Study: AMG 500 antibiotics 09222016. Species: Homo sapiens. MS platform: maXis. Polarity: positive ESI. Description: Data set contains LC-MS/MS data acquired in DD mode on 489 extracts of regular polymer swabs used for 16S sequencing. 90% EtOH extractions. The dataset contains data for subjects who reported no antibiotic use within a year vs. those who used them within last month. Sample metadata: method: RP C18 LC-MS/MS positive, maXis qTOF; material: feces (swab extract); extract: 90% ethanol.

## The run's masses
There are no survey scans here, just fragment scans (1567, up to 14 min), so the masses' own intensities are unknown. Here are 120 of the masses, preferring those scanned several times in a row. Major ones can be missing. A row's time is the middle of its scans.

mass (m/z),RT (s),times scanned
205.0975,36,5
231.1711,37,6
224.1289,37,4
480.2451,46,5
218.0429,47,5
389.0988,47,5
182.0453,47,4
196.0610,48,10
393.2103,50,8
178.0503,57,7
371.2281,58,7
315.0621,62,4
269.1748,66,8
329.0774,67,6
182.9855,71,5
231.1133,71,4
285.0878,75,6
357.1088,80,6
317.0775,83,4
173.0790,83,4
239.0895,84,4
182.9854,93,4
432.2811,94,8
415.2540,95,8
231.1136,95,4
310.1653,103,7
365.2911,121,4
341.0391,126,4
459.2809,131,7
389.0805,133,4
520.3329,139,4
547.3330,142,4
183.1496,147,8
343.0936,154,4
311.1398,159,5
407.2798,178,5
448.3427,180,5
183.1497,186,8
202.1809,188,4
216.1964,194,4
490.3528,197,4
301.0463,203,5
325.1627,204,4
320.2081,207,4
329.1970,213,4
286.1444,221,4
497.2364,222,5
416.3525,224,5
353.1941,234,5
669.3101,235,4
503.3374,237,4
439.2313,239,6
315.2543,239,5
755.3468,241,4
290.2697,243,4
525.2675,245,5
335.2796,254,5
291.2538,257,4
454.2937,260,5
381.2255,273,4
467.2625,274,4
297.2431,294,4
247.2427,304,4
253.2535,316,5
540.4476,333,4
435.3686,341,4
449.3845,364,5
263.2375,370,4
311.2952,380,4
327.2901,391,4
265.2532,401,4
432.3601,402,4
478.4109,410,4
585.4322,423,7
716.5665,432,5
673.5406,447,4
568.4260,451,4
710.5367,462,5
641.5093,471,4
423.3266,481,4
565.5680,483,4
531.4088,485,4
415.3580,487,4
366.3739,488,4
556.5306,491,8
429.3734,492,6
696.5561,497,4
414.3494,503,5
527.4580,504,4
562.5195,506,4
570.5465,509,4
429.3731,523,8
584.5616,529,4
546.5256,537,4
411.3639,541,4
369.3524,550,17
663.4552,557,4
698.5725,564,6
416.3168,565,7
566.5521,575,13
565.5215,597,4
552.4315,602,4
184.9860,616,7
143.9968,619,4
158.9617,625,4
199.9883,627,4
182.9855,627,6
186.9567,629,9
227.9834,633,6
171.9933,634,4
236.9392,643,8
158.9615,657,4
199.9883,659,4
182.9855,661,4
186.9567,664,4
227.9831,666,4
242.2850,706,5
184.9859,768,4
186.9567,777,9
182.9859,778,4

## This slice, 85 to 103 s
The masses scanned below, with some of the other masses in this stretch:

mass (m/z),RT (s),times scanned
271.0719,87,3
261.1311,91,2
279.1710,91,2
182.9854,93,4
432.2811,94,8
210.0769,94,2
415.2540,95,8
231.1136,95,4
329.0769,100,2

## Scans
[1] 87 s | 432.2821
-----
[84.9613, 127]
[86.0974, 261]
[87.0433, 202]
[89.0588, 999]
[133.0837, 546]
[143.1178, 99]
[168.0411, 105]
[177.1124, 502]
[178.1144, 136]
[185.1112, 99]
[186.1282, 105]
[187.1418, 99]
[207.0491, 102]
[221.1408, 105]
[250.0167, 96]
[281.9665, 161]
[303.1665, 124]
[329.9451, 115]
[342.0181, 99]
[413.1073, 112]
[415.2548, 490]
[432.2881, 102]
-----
The ion is C18H42NO10+. This scan alone may not settle the call. (p = 0.96).
Assigned peaks:
- 415.2548: C18H39O10+ loss of NH3
- 221.1408: C13H19NO2+•
- 207.0491: C7H11O7+
- 186.1282: C13H16N+
- 177.1124: C8H17O4+
- 168.0411: C8H8O4+•
- 89.0588: C4H9O2+
- 87.0433: C4H7O2+
- 86.0974: C5H12N+

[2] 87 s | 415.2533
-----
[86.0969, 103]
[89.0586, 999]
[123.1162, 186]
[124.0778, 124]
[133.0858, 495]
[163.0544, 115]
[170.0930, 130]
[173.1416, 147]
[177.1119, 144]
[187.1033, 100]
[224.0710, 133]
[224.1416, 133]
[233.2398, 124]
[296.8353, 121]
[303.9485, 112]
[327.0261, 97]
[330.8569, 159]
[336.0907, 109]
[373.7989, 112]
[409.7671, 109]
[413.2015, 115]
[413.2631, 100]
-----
Low-mass fragments fit 123.1162 C9H15+, 89.0586 C4H9O2+, 86.0969 C5H12N+. Often a marker: 89.0586 (polyethylene glycol unit); isomers are possible.

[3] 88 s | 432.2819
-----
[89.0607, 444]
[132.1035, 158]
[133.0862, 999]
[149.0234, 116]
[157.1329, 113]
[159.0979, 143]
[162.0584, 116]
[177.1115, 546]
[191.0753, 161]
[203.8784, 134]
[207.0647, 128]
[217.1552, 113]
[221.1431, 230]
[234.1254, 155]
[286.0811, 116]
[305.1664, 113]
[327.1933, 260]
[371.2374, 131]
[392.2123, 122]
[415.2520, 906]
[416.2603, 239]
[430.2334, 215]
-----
The ion is C18H42NO10+. This scan alone may not settle the call. (p = 0.96).
Assigned peaks:
- 415.2520: C18H39O10+ loss of NH3
- 234.1254: C14H18O3+•
- 207.0647: C11H11O4+
- 177.1115: C8H17O4+
- 149.0234: C8H5O3+
- 133.0862: C6H13O3+
- 89.0607: C4H9O2+

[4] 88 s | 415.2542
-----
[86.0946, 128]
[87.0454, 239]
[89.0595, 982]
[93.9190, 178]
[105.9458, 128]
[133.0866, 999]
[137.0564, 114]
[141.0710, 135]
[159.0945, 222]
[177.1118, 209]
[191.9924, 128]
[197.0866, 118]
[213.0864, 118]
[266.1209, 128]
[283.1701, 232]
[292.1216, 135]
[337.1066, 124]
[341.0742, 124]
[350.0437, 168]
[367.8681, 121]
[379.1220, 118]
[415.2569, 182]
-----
Low-mass fragments fit 133.0866 C6H13O3+, 89.0595 C4H9O2+. Often a marker: 133.0866 (polyethylene glycol unit), 89.0595 (polyethylene glycol unit); isomers are possible.

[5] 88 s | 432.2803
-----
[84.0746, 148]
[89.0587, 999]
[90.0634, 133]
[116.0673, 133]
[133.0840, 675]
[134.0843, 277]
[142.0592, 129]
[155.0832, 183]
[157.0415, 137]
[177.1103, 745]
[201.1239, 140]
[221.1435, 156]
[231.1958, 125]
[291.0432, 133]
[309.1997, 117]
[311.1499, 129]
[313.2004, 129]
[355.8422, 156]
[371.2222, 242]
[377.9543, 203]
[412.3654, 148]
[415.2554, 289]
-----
The ion is C18H42NO10+. Much of the strong signal is not assigned to this ion.

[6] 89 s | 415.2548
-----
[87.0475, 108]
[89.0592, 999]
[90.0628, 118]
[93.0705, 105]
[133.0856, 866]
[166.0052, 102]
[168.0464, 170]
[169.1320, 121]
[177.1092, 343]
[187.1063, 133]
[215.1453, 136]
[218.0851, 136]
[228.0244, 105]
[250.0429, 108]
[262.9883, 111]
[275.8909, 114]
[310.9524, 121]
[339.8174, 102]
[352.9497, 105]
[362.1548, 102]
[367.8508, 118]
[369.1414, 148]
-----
[M+H]+ of C18H38O10, probably Nonaethylene glycol, OCCOCCOCCOCCOCCOCCOCCOCCOCCO.

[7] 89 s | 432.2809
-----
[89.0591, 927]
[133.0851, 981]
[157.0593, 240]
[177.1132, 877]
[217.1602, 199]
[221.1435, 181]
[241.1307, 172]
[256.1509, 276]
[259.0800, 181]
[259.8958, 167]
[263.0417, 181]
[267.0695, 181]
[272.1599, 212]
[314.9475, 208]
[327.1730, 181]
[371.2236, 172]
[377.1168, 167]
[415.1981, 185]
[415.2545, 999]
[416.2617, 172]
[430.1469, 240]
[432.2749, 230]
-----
Appears at about the same time as scan 6, and together they fit one molecule, C18H38O10, as [M+H]+ there and [M+NH4]+ here. The ion is then C18H42NO10+.

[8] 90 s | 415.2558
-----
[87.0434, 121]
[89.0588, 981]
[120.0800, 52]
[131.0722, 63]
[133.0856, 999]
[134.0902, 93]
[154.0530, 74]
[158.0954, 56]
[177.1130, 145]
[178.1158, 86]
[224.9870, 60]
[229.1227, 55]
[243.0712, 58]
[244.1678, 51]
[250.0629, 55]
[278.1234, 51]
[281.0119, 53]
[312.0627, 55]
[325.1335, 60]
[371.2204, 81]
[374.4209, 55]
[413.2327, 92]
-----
[M+H]+ of C18H38O10, probably Nonaethylene glycol, OCCOCCOCCOCCOCCOCCOCCOCCOCCO. This scan alone may not settle the call. (p = 0.77).
Assigned peaks:
- 243.0712: C7H15O9+
- 177.1130: C8H17O4+ from *CCOCCOCCOCCO
- 133.0856: C6H13O3+ from *CCOCCOCCO
- 89.0588: C4H9O2+ from *CCOCCO
- 87.0434: C4H7O2+
Chance of each structure for C18H38O10 [M+H]+:
- Nonaethylene glycol, OCCOCCOCCOCCOCCOCCOCCOCCOCCO: 0.77
- COCOCOCCCOCOCCCOCOCCCOCCOCCO: 0.04
- other: 0.19

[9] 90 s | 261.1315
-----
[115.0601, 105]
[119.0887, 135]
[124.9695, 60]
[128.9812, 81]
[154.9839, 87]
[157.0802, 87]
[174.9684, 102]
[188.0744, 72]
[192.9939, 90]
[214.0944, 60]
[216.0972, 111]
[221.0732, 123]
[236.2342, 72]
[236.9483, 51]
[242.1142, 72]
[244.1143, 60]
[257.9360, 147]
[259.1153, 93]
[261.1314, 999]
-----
The ion is C10H22NaO6+. This ion alone may not settle the call.

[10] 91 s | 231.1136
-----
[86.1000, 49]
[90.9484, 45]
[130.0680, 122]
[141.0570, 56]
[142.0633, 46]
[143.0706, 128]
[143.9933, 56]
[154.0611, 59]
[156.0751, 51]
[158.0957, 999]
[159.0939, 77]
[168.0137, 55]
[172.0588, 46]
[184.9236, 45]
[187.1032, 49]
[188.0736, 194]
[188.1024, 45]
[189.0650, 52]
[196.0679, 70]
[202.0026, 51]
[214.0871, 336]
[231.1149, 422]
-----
[M+H]+ of C13H14N2O2, probably Tetrahydroharman-3-carboxylic acid, CC1NC(C(=O)O)Cc2c1[nH]c1ccccc21. (p = 0.80). Class: Harmala alkaloids. This scan alone may not settle the call.
Assigned peaks:
- 231.1149: precursor
- 214.0871: C13H12NO2+ loss of NH3
- 189.0650: C10H9N2O2+ loss of C3H6
- 158.0957: C11H12N+ loss of C2H3NO2
Chance of each structure for C13H14N2O2 [M+H]+:
- Tetrahydroharman-3-carboxylic acid, CC1NC(C(=O)O)Cc2c1[nH]c1ccccc21: 0.80
- other: 0.20

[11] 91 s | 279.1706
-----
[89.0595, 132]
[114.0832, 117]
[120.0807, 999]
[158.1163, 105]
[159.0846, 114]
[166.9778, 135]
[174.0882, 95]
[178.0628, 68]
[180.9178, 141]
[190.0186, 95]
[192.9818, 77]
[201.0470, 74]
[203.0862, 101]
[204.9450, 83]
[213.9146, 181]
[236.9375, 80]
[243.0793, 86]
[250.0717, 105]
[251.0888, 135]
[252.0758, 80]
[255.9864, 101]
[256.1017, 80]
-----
C15H23N2O3+; most likely C15H22N2O3 as [M+H]+. No structure assigned.

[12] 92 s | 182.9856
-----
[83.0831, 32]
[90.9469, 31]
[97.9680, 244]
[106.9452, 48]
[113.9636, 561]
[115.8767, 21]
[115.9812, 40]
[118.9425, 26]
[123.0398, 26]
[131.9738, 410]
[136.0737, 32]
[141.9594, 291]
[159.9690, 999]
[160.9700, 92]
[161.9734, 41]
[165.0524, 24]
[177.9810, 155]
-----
Likely inorganic or metal-containing ion. (p = 0.80)

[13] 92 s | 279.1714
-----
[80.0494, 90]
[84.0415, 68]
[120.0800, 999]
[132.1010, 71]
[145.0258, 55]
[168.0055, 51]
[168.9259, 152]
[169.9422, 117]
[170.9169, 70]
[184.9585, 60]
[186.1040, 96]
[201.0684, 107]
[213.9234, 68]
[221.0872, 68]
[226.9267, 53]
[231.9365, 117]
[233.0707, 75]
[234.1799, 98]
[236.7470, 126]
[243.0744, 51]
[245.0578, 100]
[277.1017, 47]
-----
C15H23N2O3+; most likely C15H22N2O3 as [M+H]+. No structure assigned. (p = 0.81). Class: Carboxylic acids and derivatives.
Assigned peaks:
- 132.1010: C6H14NO2+
- 120.0800: C8H10N+
- 80.0494: C5H6N+

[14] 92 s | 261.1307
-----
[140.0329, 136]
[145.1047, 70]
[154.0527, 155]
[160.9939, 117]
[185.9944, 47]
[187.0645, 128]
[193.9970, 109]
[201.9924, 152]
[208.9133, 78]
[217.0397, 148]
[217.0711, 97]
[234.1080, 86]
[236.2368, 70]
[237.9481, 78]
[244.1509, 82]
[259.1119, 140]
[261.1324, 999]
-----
Best ion formula, uncertain: C10H22NaO6+. This ion alone may not settle the call.

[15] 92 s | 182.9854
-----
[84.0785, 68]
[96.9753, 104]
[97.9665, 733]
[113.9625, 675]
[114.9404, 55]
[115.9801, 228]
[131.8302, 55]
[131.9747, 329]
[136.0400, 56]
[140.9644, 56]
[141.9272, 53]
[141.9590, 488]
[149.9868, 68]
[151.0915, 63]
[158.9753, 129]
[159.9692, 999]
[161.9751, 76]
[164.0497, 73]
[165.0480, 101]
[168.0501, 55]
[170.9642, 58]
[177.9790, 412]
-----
Likely inorganic or metal-containing ion. (p = 0.80)

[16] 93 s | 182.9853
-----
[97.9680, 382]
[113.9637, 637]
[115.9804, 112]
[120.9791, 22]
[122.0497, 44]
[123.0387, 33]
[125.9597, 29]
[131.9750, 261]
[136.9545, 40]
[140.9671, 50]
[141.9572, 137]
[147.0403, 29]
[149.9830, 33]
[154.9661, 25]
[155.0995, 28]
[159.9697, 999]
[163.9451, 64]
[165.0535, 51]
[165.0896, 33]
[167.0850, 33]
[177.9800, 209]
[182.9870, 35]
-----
Likely inorganic or metal-containing ion. (p = 0.80)

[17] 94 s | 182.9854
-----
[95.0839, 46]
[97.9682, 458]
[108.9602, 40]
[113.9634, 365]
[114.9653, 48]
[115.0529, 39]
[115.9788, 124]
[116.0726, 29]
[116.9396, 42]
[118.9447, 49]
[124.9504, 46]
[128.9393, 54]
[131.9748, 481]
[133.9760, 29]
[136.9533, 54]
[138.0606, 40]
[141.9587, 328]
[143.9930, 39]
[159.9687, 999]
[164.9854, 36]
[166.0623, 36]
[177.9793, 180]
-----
Likely inorganic or metal-containing ion. (p = 0.80)

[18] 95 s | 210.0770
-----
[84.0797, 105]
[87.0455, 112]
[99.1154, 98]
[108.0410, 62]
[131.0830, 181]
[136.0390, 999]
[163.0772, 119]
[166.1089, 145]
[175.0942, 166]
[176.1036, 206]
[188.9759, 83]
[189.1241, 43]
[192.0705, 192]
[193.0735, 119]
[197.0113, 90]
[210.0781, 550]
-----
Ranked ion formulas (unconfirmed): C10H12NO4+ 0.63. If right, neutral C10H11NO4, [M+H]+. Low-mass fragments fit 84.0797 C5H10N+.

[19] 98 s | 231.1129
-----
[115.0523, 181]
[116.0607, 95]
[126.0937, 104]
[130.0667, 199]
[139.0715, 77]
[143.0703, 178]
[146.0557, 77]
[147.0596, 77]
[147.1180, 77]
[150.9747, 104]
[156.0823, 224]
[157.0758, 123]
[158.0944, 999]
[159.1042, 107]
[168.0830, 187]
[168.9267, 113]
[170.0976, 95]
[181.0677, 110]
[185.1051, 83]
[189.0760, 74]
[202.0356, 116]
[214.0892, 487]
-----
C13H15N2O2+; most likely C13H14N2O2 as [M+H]+. No structure assigned. Much of the strong signal is not assigned to this ion.

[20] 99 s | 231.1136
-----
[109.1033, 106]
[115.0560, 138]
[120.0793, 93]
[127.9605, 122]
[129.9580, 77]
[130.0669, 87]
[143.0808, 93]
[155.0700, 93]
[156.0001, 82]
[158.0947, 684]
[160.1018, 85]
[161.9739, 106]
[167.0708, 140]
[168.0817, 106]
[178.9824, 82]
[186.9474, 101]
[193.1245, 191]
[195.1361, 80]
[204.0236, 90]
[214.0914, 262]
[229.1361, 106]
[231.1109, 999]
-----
Losses from the precursor: HCl to 195.1361. Low-mass fragments fit 168.0817 C12H10N+, 143.0808 C6H11N2O2+.

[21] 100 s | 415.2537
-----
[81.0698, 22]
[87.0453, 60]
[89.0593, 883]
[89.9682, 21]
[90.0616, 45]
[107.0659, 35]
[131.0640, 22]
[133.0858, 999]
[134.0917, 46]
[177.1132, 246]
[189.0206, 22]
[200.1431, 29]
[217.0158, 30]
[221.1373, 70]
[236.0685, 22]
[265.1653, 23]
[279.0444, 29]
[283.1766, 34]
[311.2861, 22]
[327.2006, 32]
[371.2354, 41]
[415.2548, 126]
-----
[M+H]+ of C18H38O10, probably Nonaethylene glycol, OCCOCCOCCOCCOCCOCCOCCOCCOCCO. (p = 0.83). Class: Organooxygen compounds.
Assigned peaks:
- 415.2548: precursor
- 221.1373: C10H21O5+ from *CCOCCOCCOCCOCCO
- 133.0858: C6H13O3+ from *CCOCCOCCO
- 89.0593: C4H9O2+ from *CCOCCO
Chance of each structure for C18H38O10 [M+H]+:
- Nonaethylene glycol, OCCOCCOCCOCCOCCOCCOCCOCCOCCO: 0.83
- other: 0.17

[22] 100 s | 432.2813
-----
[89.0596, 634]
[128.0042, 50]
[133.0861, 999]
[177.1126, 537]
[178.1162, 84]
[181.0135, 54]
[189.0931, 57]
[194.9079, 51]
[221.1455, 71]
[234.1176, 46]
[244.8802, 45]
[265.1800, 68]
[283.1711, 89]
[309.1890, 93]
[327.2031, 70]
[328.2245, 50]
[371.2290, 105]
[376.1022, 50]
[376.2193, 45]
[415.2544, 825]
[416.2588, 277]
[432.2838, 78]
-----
Appears at about the same time as scan 6, and together they fit one molecule, C18H38O10, as [M+H]+ there and [M+NH4]+ here. [M+NH4]+ of C18H38O10, probably Nonaethylene glycol, OCCOCCOCCOCCOCCOCCOCCOCCOCCO. (p = 0.83). Class: Organooxygen compounds.
Assigned peaks:
- 432.2838: precursor
- 415.2544: C18H39O10+ loss of NH3
- 371.2290: C16H35O9+ from *OCCOCCOCCOCCOCCOCCOCCOCCO
- 177.1126: C8H17O4+ from *CCOCCOCCOCCO
- 133.0861: C6H13O3+ from *CCOCCOCCO
- 89.0596: C4H9O2+ from *CCOCCO
Chance of each structure for C18H38O10 [M+NH4]+:
- Nonaethylene glycol, OCCOCCOCCOCCOCCOCCOCCOCCOCCO: 0.83
- other: 0.17

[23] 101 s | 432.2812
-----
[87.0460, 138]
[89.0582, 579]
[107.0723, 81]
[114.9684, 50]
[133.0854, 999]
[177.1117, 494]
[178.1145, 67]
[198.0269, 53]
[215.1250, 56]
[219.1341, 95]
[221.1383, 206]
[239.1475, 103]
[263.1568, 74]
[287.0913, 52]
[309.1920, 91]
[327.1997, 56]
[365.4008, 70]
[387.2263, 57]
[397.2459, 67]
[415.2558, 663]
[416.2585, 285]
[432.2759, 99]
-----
Elutes with scan 6, and the two masses fit one molecule, C18H38O10, as [M+H]+ there and [M+NH4]+ here. The ion is then C18H42NO10+.
Assigned peaks:
- 432.2759: precursor
- 415.2558: C18H39O10+ loss of NH3
- 327.1997: C14H31O8+
- 239.1475: C10H23O6+
- 221.1383: C10H21O5+
- 177.1117: C8H17O4+
- 133.0854: C6H13O3+

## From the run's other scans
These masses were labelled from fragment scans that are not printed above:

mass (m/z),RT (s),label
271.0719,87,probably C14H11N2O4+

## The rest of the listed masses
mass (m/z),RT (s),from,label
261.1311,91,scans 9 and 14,probably C10H22NaO6+
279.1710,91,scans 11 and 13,probably C15H22N2O3 [M+H]+
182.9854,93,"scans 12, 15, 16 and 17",probably an inorganic or metal-containing ion
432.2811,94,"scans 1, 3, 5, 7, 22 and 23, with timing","probably [M+NH4]+ of the molecule that gives 415.2540 (likely Nonaethylene glycol), usually a lab contaminant"
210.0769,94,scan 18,unassigned
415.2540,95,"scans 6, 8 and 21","likely Nonaethylene glycol, C18H38O10 [M+H]+, usually a lab contaminant"
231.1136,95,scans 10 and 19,"likely Tetrahydroharman-3-carboxylic acid, C13H14N2O2 [M+H]+"
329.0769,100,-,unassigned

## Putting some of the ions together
- At 95 s, 2 masses probably come from one molecule, likely Nonaethylene glycol (C18H38O10), usually a lab contaminant: 415.2540 [M+H]+ and 432.2811 [M+NH4]+.